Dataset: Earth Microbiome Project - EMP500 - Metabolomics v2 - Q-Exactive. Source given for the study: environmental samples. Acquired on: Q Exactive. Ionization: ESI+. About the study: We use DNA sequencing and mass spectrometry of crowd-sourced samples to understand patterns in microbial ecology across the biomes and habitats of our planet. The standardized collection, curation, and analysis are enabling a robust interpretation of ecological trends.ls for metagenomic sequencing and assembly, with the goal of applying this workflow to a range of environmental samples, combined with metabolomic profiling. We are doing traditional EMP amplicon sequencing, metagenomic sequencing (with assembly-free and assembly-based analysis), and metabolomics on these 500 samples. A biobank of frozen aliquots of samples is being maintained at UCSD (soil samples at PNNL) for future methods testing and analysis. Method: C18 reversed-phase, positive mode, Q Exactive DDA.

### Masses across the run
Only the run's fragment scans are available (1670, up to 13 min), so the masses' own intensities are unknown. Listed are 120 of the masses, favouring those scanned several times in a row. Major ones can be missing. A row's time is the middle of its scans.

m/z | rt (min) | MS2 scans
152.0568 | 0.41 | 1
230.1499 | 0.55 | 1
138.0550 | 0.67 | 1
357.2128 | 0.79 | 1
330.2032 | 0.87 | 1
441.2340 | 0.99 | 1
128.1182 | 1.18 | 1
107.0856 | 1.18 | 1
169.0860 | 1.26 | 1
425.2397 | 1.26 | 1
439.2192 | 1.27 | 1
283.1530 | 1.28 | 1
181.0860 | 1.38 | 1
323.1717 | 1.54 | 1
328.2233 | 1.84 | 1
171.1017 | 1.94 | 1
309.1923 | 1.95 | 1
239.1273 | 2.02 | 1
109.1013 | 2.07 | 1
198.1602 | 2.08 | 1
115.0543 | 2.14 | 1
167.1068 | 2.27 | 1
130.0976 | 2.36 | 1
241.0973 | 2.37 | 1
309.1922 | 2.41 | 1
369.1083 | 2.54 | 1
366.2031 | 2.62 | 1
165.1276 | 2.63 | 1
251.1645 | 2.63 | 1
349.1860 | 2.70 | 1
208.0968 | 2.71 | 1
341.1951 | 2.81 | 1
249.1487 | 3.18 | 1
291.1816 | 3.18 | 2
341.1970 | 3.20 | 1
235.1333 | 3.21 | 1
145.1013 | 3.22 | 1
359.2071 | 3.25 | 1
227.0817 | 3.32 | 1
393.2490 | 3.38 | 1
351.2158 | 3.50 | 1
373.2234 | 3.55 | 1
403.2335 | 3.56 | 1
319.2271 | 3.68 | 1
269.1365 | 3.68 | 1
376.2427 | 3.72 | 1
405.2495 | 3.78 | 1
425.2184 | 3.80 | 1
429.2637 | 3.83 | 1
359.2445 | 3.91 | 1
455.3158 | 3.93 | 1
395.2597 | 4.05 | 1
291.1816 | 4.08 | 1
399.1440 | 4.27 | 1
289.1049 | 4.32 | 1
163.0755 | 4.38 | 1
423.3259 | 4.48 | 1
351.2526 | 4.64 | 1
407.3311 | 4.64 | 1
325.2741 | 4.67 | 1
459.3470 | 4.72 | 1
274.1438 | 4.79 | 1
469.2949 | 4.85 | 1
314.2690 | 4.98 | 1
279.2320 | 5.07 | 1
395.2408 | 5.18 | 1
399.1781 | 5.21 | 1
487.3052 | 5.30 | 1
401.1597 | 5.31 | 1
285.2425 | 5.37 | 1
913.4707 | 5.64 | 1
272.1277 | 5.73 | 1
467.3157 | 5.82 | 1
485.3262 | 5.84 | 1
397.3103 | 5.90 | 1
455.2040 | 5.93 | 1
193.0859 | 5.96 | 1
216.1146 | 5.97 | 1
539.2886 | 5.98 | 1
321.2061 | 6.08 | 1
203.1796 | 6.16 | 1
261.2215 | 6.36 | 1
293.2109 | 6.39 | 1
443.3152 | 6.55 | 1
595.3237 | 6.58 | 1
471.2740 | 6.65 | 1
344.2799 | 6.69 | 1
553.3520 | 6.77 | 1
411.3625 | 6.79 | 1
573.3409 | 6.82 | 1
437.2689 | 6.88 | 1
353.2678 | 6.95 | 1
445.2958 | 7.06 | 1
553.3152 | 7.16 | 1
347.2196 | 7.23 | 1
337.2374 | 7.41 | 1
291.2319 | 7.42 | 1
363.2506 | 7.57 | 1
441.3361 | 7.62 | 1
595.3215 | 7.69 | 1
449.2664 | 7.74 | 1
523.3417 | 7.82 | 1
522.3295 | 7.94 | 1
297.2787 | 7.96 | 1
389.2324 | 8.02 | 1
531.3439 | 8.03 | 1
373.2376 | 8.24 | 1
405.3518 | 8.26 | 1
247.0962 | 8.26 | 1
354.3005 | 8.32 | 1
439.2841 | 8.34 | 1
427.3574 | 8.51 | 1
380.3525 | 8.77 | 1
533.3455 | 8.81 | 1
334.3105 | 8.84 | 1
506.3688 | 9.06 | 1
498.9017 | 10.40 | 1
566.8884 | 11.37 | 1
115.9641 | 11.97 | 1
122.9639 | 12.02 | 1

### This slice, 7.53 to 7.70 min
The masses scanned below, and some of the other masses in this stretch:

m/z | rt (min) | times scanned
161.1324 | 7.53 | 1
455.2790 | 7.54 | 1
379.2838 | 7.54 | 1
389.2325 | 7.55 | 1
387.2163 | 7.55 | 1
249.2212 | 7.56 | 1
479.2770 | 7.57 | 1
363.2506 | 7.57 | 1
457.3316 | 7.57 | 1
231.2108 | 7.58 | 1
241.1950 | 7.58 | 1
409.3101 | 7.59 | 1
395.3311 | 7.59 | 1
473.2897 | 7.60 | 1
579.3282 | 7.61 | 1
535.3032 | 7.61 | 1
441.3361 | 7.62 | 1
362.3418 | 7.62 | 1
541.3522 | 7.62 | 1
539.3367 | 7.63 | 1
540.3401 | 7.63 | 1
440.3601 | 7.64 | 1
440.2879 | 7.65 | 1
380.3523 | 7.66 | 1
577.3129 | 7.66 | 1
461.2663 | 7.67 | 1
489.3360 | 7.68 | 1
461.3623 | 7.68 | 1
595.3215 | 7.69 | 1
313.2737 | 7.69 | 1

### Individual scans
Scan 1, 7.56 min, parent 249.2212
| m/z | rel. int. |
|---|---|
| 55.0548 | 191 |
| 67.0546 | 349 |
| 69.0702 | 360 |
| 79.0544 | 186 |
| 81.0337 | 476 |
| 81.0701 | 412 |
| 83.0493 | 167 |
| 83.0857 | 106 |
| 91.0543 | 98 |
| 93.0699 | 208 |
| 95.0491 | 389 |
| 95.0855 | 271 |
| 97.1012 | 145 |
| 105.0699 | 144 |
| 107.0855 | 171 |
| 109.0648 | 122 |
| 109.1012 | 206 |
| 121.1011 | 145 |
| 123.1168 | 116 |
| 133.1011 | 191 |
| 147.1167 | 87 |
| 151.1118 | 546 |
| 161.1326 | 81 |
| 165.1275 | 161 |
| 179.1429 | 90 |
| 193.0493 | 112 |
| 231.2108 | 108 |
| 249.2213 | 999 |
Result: Ion formula C17H29O+; adduct and structure open.
Annotated peaks:
55.0548 C4H7+
67.0546 C5H7+
69.0702 C5H9+
79.0544 C6H7+
81.0337 C5H5O+
81.0701 C6H9+
83.0493 C5H7O+
83.0857 C6H11+
91.0543 C7H7+
93.0699 C7H9+
95.0491 C6H7O+
95.0855 C7H11+
97.1012 C7H13+
105.0699 C8H9+
107.0855 C8H11+
109.0648 C7H9O+
109.1012 C8H13+
151.1118 C10H15O+
161.1326 C12H17+
165.1275 C11H17O+
179.1429 C12H19O+
231.2108 C17H27+
249.2213 C17H29O+ (precursor)

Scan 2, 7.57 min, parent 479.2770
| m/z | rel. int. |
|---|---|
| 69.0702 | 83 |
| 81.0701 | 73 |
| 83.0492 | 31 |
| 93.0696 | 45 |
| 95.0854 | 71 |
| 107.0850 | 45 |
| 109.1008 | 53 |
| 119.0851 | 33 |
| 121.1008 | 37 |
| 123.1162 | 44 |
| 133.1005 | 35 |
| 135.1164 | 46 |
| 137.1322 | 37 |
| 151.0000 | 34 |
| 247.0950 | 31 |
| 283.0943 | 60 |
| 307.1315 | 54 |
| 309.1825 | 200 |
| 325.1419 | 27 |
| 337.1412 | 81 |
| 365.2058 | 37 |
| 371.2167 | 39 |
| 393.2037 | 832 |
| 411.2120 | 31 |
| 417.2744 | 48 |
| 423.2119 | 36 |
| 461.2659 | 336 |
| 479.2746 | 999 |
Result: Ion formula probably C28H40NaO5+. This ion alone may not settle the call.
Annotated peaks:
69.0702 C5H9+
81.0701 C6H9+
93.0696 C7H9+
95.0854 C7H11+
107.0850 C8H11+
109.1008 C8H13+
137.1322 C10H17+
151.0000 C5H4NaO4+
283.0943 C15H16NaO4+
307.1315 C18H20NaO3+
309.1825 C19H26NaO2+
337.1412 C19H22NaO4+
393.2037 C23H30NaO4+
461.2659 C28H38NaO4+
479.2746 C28H40NaO5+ (precursor)

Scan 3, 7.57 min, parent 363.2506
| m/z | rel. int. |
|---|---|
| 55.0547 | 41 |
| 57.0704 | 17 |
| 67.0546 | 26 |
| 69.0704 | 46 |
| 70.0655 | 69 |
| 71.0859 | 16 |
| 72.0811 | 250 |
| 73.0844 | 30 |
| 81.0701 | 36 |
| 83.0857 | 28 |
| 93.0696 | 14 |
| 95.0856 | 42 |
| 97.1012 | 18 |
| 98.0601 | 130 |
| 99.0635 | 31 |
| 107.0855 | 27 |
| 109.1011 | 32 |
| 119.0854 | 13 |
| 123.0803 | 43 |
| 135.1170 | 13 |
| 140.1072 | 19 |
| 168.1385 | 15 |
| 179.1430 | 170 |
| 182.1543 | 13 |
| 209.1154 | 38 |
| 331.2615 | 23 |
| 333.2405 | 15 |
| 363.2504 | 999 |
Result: By mass alone: 168.1385 C10H18NO+, 140.1072 C8H14NO+, 123.0803 C8H11O+, 119.0854 C9H11+, 109.1011 C8H13+, 107.0855 C8H11+, 98.0601 C5H8NO+, 97.1012 C7H13+, 95.0856 C7H11+, 93.0696 C7H9+, 83.0857 C6H11+, 81.0701 C6H9+, 72.0811 C4H10N+, 71.0859 C5H11+, 70.0655 C4H8N+, 69.0704 C5H9+, 67.0546 C5H7+, 57.0704 C4H9+, 55.0547 C4H7+. Possible markers: 70.0655 (proline immonium).

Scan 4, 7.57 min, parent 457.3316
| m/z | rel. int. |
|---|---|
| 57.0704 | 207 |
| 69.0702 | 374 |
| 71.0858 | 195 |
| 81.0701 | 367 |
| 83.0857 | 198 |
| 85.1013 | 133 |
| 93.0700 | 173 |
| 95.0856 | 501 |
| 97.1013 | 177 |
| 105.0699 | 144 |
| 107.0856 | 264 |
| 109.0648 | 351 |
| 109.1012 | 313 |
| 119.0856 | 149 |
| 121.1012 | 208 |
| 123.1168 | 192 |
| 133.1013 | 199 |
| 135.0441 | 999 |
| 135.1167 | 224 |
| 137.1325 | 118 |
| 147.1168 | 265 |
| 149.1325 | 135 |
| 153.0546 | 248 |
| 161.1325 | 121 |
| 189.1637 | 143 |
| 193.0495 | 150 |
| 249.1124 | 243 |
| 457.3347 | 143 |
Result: Ion formula C29H45O4+; adduct and structure open.
Annotated peaks:
57.0704 C4H9+
69.0702 C5H9+
71.0858 C5H11+
81.0701 C6H9+
83.0857 C6H11+
85.1013 C6H13+
93.0700 C7H9+
95.0856 C7H11+
97.1013 C7H13+
105.0699 C8H9+
107.0856 C8H11+
109.0648 C7H9O+
109.1012 C8H13+
119.0856 C9H11+
135.0441 C8H7O2+
137.1325 C10H17+
149.1325 C11H17+
153.0546 C8H9O3+
161.1325 C12H17+
189.1637 C14H21+
193.0495 C10H9O4+
249.1124 C14H17O4+
457.3347 C29H45O4+ (precursor)

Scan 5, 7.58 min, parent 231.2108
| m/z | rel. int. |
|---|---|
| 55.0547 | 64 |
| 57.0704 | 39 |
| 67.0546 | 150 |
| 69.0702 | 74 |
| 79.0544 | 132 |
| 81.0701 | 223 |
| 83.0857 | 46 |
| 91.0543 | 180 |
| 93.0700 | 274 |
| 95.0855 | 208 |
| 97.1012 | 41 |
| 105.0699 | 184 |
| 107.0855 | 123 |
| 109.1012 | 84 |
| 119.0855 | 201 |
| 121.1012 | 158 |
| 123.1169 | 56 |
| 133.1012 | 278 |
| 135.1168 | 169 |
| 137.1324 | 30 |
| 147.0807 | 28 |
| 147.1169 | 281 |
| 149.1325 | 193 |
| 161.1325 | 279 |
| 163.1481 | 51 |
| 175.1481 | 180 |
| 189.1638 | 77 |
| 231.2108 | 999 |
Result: Ion formula C17H27+; adduct and structure open.
Annotated peaks:
55.0547 C4H7+
57.0704 C4H9+
67.0546 C5H7+
69.0702 C5H9+
79.0544 C6H7+
81.0701 C6H9+
83.0857 C6H11+
91.0543 C7H7+
93.0700 C7H9+
95.0855 C7H11+
97.1012 C7H13+
105.0699 C8H9+
107.0855 C8H11+
109.1012 C8H13+
119.0855 C9H11+
137.1324 C10H17+
149.1325 C11H17+
161.1325 C12H17+
163.1481 C12H19+
175.1481 C13H19+
189.1638 C14H21+
231.2108 C17H27+ (precursor)

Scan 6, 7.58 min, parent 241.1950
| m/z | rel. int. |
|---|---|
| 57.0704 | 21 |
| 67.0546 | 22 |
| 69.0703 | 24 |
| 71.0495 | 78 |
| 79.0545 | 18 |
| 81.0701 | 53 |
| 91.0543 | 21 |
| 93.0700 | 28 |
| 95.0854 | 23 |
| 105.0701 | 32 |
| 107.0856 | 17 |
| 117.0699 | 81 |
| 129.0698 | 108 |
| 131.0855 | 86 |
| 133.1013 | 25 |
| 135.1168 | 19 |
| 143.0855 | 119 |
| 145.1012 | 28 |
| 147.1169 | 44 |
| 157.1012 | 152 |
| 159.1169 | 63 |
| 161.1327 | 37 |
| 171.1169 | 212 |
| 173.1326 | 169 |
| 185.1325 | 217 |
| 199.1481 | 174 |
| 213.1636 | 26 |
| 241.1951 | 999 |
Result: Ion formula C18H25+; adduct and structure open.
Annotated peaks:
57.0704 C4H9+
67.0546 C5H7+
69.0703 C5H9+
79.0545 C6H7+
81.0701 C6H9+
91.0543 C7H7+
93.0700 C7H9+
95.0854 C7H11+
105.0701 C8H9+
107.0856 C8H11+
117.0699 C9H9+
129.0698 C10H9+
131.0855 C10H11+
143.0855 C11H11+
145.1012 C11H13+
157.1012 C12H13+
159.1169 C12H15+
161.1327 C12H17+
171.1169 C13H15+
173.1326 C13H17+
185.1325 C14H17+
199.1481 C15H19+
213.1636 C16H21+
241.1951 C18H25+ (precursor)

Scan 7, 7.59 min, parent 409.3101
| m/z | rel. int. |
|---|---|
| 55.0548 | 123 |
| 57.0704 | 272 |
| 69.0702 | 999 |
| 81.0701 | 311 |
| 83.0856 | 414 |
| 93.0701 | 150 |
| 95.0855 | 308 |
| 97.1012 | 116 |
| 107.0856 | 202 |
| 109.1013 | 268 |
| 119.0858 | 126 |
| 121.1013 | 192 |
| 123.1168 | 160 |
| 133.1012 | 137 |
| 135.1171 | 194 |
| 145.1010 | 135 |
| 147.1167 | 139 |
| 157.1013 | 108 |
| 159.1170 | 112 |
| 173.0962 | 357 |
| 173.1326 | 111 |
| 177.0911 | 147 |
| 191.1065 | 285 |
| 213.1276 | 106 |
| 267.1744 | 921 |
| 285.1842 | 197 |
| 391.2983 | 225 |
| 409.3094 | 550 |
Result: Ion formula probably C28H41O2+.
Annotated peaks:
55.0548 C4H7+
57.0704 C4H9+
69.0702 C5H9+
81.0701 C6H9+
83.0856 C6H11+
93.0701 C7H9+
95.0855 C7H11+
97.1012 C7H13+
107.0856 C8H11+
109.1013 C8H13+
119.0858 C9H11+
145.1010 C11H13+
157.1013 C12H13+
159.1170 C12H15+
173.0962 C12H13O+
173.1326 C13H17+
177.0911 C11H13O2+
191.1065 C12H15O2+
213.1276 C15H17O+
267.1744 C19H23O+
285.1842 C19H25O2+
409.3094 C28H41O2+ (precursor)

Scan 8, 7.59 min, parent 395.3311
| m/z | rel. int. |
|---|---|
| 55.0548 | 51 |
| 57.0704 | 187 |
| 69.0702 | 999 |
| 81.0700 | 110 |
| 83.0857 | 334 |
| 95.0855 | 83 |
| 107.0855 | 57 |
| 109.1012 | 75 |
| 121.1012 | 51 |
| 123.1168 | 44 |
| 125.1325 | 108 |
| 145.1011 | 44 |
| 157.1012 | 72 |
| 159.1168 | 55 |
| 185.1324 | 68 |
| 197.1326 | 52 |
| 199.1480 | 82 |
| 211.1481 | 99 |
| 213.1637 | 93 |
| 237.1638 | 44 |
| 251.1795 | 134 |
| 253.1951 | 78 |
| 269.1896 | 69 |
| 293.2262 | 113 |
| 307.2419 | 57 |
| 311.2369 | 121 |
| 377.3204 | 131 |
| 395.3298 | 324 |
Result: C28H43O+; most likely C28H42O as [M+H]+. No structure assigned. Class: Steroids and steroid derivatives.
Annotated peaks:
55.0548 C4H7+
57.0704 C4H9+
69.0702 C5H9+
81.0700 C6H9+
83.0857 C6H11+
95.0855 C7H11+
107.0855 C8H11+
109.1012 C8H13+
125.1325 C9H17+
145.1011 C11H13+
157.1012 C12H13+
159.1168 C12H15+
185.1324 C14H17+
197.1326 C15H17+
199.1480 C15H19+
211.1481 C16H19+
213.1637 C16H21+
237.1638 C18H21+
251.1795 C19H23+
253.1951 C19H25+
269.1896 C19H25O+
293.2262 C22H29+
307.2419 C23H31+
311.2369 C22H31O+
377.3204 C28H41+
395.3298 C28H43O+ (precursor)
Possible structures (probability):
CC(C)C(C)C=CC(C)C1CC=C2C3=C(CCC21C)C1(C)CCC(O)CC1=CC3 as [M+H]+, p=0.21
Cerevisterol, CC(C)C(C)C=CC(C)C1CCC2C3=CC(O)C4(O)CC(O)CCC4(C)C3CCC21C as [M+H-2H2O]+, p=0.14
something else, p=0.65

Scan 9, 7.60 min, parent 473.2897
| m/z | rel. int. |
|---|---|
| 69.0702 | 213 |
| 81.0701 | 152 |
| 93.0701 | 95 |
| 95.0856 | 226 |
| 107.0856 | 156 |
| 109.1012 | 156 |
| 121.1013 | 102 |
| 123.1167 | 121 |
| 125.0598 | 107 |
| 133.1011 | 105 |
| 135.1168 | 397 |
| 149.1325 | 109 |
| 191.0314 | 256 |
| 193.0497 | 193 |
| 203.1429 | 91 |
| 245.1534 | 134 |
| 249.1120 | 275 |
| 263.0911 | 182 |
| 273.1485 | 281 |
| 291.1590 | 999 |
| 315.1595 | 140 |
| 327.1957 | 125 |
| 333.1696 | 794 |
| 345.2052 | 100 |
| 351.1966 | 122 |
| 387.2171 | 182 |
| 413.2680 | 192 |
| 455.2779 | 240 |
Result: Ion formula C28H41O6+; adduct and structure open.
Annotated peaks:
69.0702 C5H9+
81.0701 C6H9+
93.0701 C7H9+
95.0856 C7H11+
107.0856 C8H11+
109.1012 C8H13+
125.0598 C7H9O2+
149.1325 C11H17+
193.0497 C10H9O4+
203.1429 C14H19O+
245.1534 C16H21O2+
249.1120 C14H17O4+
263.0911 C14H15O5+
273.1485 C17H21O3+
291.1590 C17H23O4+
315.1595 C19H23O4+
327.1957 C21H27O3+
333.1696 C19H25O5+
345.2052 C21H29O4+
387.2171 C23H31O5+
413.2680 C26H37O4+
455.2779 C28H39O5+

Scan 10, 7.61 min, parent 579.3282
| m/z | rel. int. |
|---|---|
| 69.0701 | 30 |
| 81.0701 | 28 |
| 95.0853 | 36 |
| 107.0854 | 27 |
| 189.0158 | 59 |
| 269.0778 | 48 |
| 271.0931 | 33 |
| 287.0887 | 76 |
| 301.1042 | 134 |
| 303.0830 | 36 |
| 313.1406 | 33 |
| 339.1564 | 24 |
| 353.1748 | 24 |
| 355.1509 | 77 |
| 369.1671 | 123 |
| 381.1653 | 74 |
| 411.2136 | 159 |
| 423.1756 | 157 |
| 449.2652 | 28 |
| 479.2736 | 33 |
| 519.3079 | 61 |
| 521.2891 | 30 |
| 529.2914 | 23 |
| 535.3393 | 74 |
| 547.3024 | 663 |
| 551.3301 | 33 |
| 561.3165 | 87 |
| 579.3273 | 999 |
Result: Ion formula probably C33H48NaO7+. This scan alone may not settle the call.
Annotated peaks:
69.0701 C5H9+
81.0701 C6H9+
95.0853 C7H11+
107.0854 C8H11+
189.0158 C8H6NaO4+
269.0778 C14H14NaO4+
287.0887 C14H16NaO5+
301.1042 C15H18NaO5+
313.1406 C17H22NaO4+
355.1509 C19H24NaO5+
369.1671 C20H26NaO5+
411.2136 C23H32NaO5+
449.2652 C27H38NaO4+
519.3079 C31H44NaO5+
535.3393 C32H48NaO5+
547.3024 C32H44NaO6+
579.3273 C33H48NaO7+ (precursor)
Possible structures for C33H48O7 [M+Na]+ (probability):
globostellatic acid B, COC(C=CC(C)(C)O)C(C)=CC=CC(C)=C1C(=O)CC2C1(C)CCC1C2(C)CCC(OC(C)=O)C1(C)C(=O)O, p=0.15
globostellatic acid C, COC(C=CC(C)=CC=CC(C)=C1C(=O)CC2C1(C)CCC1C2(C)CCC(OC(C)=O)C1(C)C(=O)O)C(C)(C)O, p=0.10
something else, p=0.75

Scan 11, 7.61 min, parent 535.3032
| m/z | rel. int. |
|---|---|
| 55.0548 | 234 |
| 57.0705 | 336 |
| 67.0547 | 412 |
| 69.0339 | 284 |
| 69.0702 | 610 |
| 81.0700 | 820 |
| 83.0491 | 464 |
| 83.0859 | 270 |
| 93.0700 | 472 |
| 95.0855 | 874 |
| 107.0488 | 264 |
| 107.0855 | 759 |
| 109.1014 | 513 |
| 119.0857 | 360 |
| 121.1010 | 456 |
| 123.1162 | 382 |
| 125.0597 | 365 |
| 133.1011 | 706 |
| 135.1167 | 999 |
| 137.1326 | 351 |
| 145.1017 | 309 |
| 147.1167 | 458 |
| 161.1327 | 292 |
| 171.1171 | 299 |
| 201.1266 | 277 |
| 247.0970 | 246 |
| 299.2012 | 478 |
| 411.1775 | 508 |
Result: Ion formula probably C31H44NaO6+. This ion alone may not settle the call.
Annotated peaks:
55.0548 C4H7+
57.0705 C4H9+
67.0547 C5H7+
69.0339 C4H5O+
69.0702 C5H9+
81.0700 C6H9+
83.0491 C5H7O+
83.0859 C6H11+
93.0700 C7H9+
95.0855 C7H11+
107.0488 C7H7O+
107.0855 C8H11+
109.1014 C8H13+
119.0857 C9H11+
125.0597 C7H9O2+
137.1326 C10H17+
145.1017 C11H13+
161.1327 C12H17+
171.1171 C13H15+
201.1266 C14H17O+
247.0970 C14H15O4+
299.2012 C20H27O2+
411.1775 C22H28NaO6+

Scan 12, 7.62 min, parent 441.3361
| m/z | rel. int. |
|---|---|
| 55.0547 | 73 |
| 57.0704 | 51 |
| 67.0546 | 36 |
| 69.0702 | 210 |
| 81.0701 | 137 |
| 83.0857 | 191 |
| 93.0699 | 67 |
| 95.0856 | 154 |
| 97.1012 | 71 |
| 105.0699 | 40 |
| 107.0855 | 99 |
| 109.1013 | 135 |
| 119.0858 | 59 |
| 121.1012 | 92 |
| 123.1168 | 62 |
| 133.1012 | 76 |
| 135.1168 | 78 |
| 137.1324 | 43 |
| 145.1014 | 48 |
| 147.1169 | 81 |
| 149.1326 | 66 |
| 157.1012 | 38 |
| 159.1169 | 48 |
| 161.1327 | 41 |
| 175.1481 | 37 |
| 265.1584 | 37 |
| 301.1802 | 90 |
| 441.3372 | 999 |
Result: Ion formula C29H45O3+; adduct and structure open.
Annotated peaks:
55.0547 C4H7+
57.0704 C4H9+
67.0546 C5H7+
69.0702 C5H9+
81.0701 C6H9+
83.0857 C6H11+
93.0699 C7H9+
95.0856 C7H11+
97.1012 C7H13+
105.0699 C8H9+
107.0855 C8H11+
109.1013 C8H13+
119.0858 C9H11+
137.1324 C10H17+
145.1014 C11H13+
149.1326 C11H17+
157.1012 C12H13+
159.1169 C12H15+
161.1327 C12H17+
175.1481 C13H19+
301.1802 C19H25O3+
441.3372 C29H45O3+ (precursor)

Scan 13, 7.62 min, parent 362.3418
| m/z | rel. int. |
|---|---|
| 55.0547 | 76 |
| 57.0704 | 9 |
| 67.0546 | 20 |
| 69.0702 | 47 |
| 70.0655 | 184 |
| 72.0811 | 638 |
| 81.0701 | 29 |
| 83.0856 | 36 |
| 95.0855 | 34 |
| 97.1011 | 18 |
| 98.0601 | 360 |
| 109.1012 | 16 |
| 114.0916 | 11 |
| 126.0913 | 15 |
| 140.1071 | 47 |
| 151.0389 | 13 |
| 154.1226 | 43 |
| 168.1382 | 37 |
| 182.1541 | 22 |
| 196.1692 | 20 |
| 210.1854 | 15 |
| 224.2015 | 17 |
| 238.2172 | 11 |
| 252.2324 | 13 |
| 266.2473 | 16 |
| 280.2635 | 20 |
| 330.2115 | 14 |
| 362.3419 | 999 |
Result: Ion formula C24H44NO+; adduct and structure open. Class: Pyrrolidines.
Annotated peaks:
55.0547 C4H7+
69.0702 C5H9+
70.0655 C4H8N+
72.0811 C4H10N+
81.0701 C6H9+
83.0856 C6H11+
95.0855 C7H11+
98.0601 C5H8NO+
140.1071 C8H14NO+
154.1226 C9H16NO+
168.1382 C10H18NO+
362.3419 C24H44NO+ (precursor)

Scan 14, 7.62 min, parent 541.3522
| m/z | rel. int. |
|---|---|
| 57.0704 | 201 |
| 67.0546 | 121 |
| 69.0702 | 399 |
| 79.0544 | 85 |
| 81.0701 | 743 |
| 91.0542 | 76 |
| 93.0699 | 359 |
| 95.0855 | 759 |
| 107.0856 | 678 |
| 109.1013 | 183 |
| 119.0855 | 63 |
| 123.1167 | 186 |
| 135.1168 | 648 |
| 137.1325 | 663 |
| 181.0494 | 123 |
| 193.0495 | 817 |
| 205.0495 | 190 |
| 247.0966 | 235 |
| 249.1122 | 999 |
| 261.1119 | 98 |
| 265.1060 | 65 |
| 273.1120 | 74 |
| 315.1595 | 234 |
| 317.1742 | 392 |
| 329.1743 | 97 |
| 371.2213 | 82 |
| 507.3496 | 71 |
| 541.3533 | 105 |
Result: Ion formula probably C33H49O6+.
Annotated peaks:
57.0704 C4H9+
67.0546 C5H7+
69.0702 C5H9+
79.0544 C6H7+
81.0701 C6H9+
91.0542 C7H7+
93.0699 C7H9+
95.0855 C7H11+
107.0856 C8H11+
109.1013 C8H13+
119.0855 C9H11+
137.1325 C10H17+
181.0494 C9H9O4+
193.0495 C10H9O4+
205.0495 C11H9O4+
247.0966 C14H15O4+
249.1122 C14H17O4+
261.1119 C15H17O4+
273.1120 C16H17O4+
315.1595 C19H23O4+
317.1742 C19H25O4+
329.1743 C20H25O4+
371.2213 C23H31O4+
541.3533 C33H49O6+ (precursor)

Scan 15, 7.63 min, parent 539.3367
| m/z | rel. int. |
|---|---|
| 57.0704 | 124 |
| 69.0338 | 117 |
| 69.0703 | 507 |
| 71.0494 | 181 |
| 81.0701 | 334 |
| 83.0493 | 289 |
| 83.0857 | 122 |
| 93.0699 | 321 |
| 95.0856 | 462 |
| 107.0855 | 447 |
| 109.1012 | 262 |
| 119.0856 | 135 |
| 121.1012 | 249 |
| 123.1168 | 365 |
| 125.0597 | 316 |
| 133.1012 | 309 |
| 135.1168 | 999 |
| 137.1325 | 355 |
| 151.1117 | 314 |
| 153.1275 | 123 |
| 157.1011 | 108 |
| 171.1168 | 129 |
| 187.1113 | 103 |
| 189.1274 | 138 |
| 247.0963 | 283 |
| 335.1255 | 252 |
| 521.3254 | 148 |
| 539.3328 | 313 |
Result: Ion formula probably C26H52O9P+. This scan alone may not settle the call.
Annotated peaks:
57.0704 C4H9+
69.0338 C4H5O+
69.0703 C5H9+
71.0494 C4H7O+
81.0701 C6H9+
83.0493 C5H7O+
83.0857 C6H11+
93.0699 C7H9+
95.0856 C7H11+
107.0855 C8H11+
109.1012 C8H13+
119.0856 C9H11+
125.0597 C7H9O2+
137.1325 C10H17+
151.1117 C10H15O+
153.1275 C10H17O+
157.1011 C12H13+
171.1168 C13H15+
187.1113 C13H15O+
189.1274 C13H17O+
247.0963 C14H15O4+
521.3254 C26H50O8P+
539.3328 C26H52O9P+ (precursor)

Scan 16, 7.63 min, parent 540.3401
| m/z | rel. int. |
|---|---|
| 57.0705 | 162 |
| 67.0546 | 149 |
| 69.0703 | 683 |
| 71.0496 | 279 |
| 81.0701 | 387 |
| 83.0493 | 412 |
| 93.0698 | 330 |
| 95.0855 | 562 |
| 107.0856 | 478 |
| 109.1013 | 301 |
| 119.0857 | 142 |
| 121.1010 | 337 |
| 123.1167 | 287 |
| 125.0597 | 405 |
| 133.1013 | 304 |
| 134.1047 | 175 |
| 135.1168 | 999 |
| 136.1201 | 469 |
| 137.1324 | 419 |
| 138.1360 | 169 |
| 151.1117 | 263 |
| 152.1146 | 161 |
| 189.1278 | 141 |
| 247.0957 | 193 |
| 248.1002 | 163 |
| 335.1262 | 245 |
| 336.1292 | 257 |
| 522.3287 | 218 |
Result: Neutral losses: H2O to 522.3287. By mass alone: 151.1117 C10H15O+, 137.1324 C10H17+, 125.0597 C7H9O2+, 119.0857 C9H11+, 109.1013 C8H13+, 107.0856 C8H11+, 95.0855 C7H11+, 93.0698 C7H9+, 83.0493 C5H7O+, 81.0701 C6H9+, 71.0496 C4H7O+, 69.0703 C5H9+, 67.0546 C5H7+.

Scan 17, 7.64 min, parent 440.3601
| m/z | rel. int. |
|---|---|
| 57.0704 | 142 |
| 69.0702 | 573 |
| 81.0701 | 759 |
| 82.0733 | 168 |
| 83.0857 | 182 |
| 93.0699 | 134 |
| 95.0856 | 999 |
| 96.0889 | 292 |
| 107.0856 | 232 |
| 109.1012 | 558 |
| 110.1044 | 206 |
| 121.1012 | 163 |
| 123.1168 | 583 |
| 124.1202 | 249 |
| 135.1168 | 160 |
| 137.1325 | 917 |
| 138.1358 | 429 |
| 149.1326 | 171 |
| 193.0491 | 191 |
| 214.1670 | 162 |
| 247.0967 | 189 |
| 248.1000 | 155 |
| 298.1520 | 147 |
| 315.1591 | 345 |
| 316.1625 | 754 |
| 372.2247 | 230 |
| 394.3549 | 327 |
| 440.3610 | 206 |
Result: Ion formula probably C30H47O2+. The selected precursor is its M+1 isotope peak.

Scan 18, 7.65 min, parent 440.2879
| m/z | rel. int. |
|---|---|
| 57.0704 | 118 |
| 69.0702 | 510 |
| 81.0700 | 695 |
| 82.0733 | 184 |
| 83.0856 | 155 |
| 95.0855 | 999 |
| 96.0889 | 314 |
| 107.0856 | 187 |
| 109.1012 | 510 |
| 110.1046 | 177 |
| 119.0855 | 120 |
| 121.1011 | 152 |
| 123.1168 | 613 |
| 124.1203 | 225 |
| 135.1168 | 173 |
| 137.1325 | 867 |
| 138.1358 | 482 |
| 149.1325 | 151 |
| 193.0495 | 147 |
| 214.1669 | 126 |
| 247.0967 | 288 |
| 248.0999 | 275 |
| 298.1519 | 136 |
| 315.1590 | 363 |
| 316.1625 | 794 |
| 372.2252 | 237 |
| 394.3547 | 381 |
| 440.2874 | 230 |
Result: Neutral losses: C5H8 to 372.2252. By mass alone: 149.1325 C11H17+, 137.1325 C10H17+, 119.0855 C9H11+, 109.1012 C8H13+, 107.0856 C8H11+, 95.0855 C7H11+, 83.0856 C6H11+, 81.0700 C6H9+, 69.0702 C5H9+, 57.0704 C4H9+.

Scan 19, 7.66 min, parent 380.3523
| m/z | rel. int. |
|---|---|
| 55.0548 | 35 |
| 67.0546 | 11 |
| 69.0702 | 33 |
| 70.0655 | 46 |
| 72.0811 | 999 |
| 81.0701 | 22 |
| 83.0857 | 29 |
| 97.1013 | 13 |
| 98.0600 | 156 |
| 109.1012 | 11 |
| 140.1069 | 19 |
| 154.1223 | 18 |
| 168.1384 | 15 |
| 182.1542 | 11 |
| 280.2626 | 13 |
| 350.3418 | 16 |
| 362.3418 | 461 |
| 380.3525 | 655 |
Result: Tentatively the lipid FA 20:1;O amide of pyrrolidine (C24H45NO2, [M+H]+).
Annotated peaks:
70.0655 C4H8N+
72.0811 C4H10N+
98.0600 C5H8NO+
362.3418 C24H44NO+
380.3525 C24H46NO2+ (precursor)

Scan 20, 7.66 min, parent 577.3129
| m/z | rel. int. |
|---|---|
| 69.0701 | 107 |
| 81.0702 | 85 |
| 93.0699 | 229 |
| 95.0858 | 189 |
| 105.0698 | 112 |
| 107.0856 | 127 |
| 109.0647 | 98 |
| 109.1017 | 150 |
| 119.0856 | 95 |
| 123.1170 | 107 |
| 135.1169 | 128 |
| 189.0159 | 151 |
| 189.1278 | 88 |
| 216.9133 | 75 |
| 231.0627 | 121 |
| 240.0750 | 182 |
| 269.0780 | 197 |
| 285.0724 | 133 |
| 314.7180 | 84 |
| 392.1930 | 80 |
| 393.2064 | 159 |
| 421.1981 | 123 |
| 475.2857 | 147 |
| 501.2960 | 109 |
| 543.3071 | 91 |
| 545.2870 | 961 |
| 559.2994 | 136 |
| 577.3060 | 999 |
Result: Neutral losses: CH4O to 545.2870. By mass alone: 119.0856 C9H11+, 109.1017 C8H13+, 109.0647 C7H9O+, 107.0856 C8H11+, 105.0698 C8H9+, 95.0858 C7H11+, 93.0699 C7H9+, 81.0702 C6H9+, 69.0701 C5H9+.

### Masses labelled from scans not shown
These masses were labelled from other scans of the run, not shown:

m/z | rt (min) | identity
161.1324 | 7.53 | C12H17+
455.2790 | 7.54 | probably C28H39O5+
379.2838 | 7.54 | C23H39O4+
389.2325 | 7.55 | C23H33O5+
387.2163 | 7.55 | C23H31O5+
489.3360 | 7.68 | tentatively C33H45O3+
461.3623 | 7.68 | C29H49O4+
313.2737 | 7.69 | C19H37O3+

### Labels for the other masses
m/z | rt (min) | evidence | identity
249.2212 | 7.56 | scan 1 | C17H29O+
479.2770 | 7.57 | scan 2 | tentatively C28H40NaO5+
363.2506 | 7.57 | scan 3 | unassigned
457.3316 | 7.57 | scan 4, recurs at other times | C29H45O4+ (perhaps background, or a peak's tail)
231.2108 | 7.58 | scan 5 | C17H27+
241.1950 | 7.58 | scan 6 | C18H25+
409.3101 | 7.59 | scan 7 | tentatively C28H41O2+
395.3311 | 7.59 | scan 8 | probably C28H42O [M+H]+
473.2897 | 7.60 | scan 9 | C28H41O6+
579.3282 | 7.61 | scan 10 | tentatively C33H48NaO7+
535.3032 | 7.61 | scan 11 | tentatively C31H44NaO6+
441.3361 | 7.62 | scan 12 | C29H45O3+
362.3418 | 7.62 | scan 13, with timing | probably [M+H-H2O]+ of the molecule that gives 380.3523 (tentatively FA 20:1;O amide of pyrrolidine)
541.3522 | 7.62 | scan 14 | tentatively C33H49O6+
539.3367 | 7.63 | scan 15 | tentatively C26H52O9P+
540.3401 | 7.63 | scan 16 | unassigned
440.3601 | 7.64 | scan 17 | perhaps an isotope peak of C30H47O2+
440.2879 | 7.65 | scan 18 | unassigned
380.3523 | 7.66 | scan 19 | tentatively FA 20:1;O amide of pyrrolidine, C24H45NO2 [M+H]+
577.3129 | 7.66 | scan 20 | unassigned
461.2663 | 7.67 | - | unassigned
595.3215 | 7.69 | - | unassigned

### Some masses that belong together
- At 7.66 min, 2 masses probably come from one molecule, tentatively FA 20:1;O amide of pyrrolidine (C24H45NO2): 380.3523 [M+H]+ and 362.3418 [M+H-H2O]+.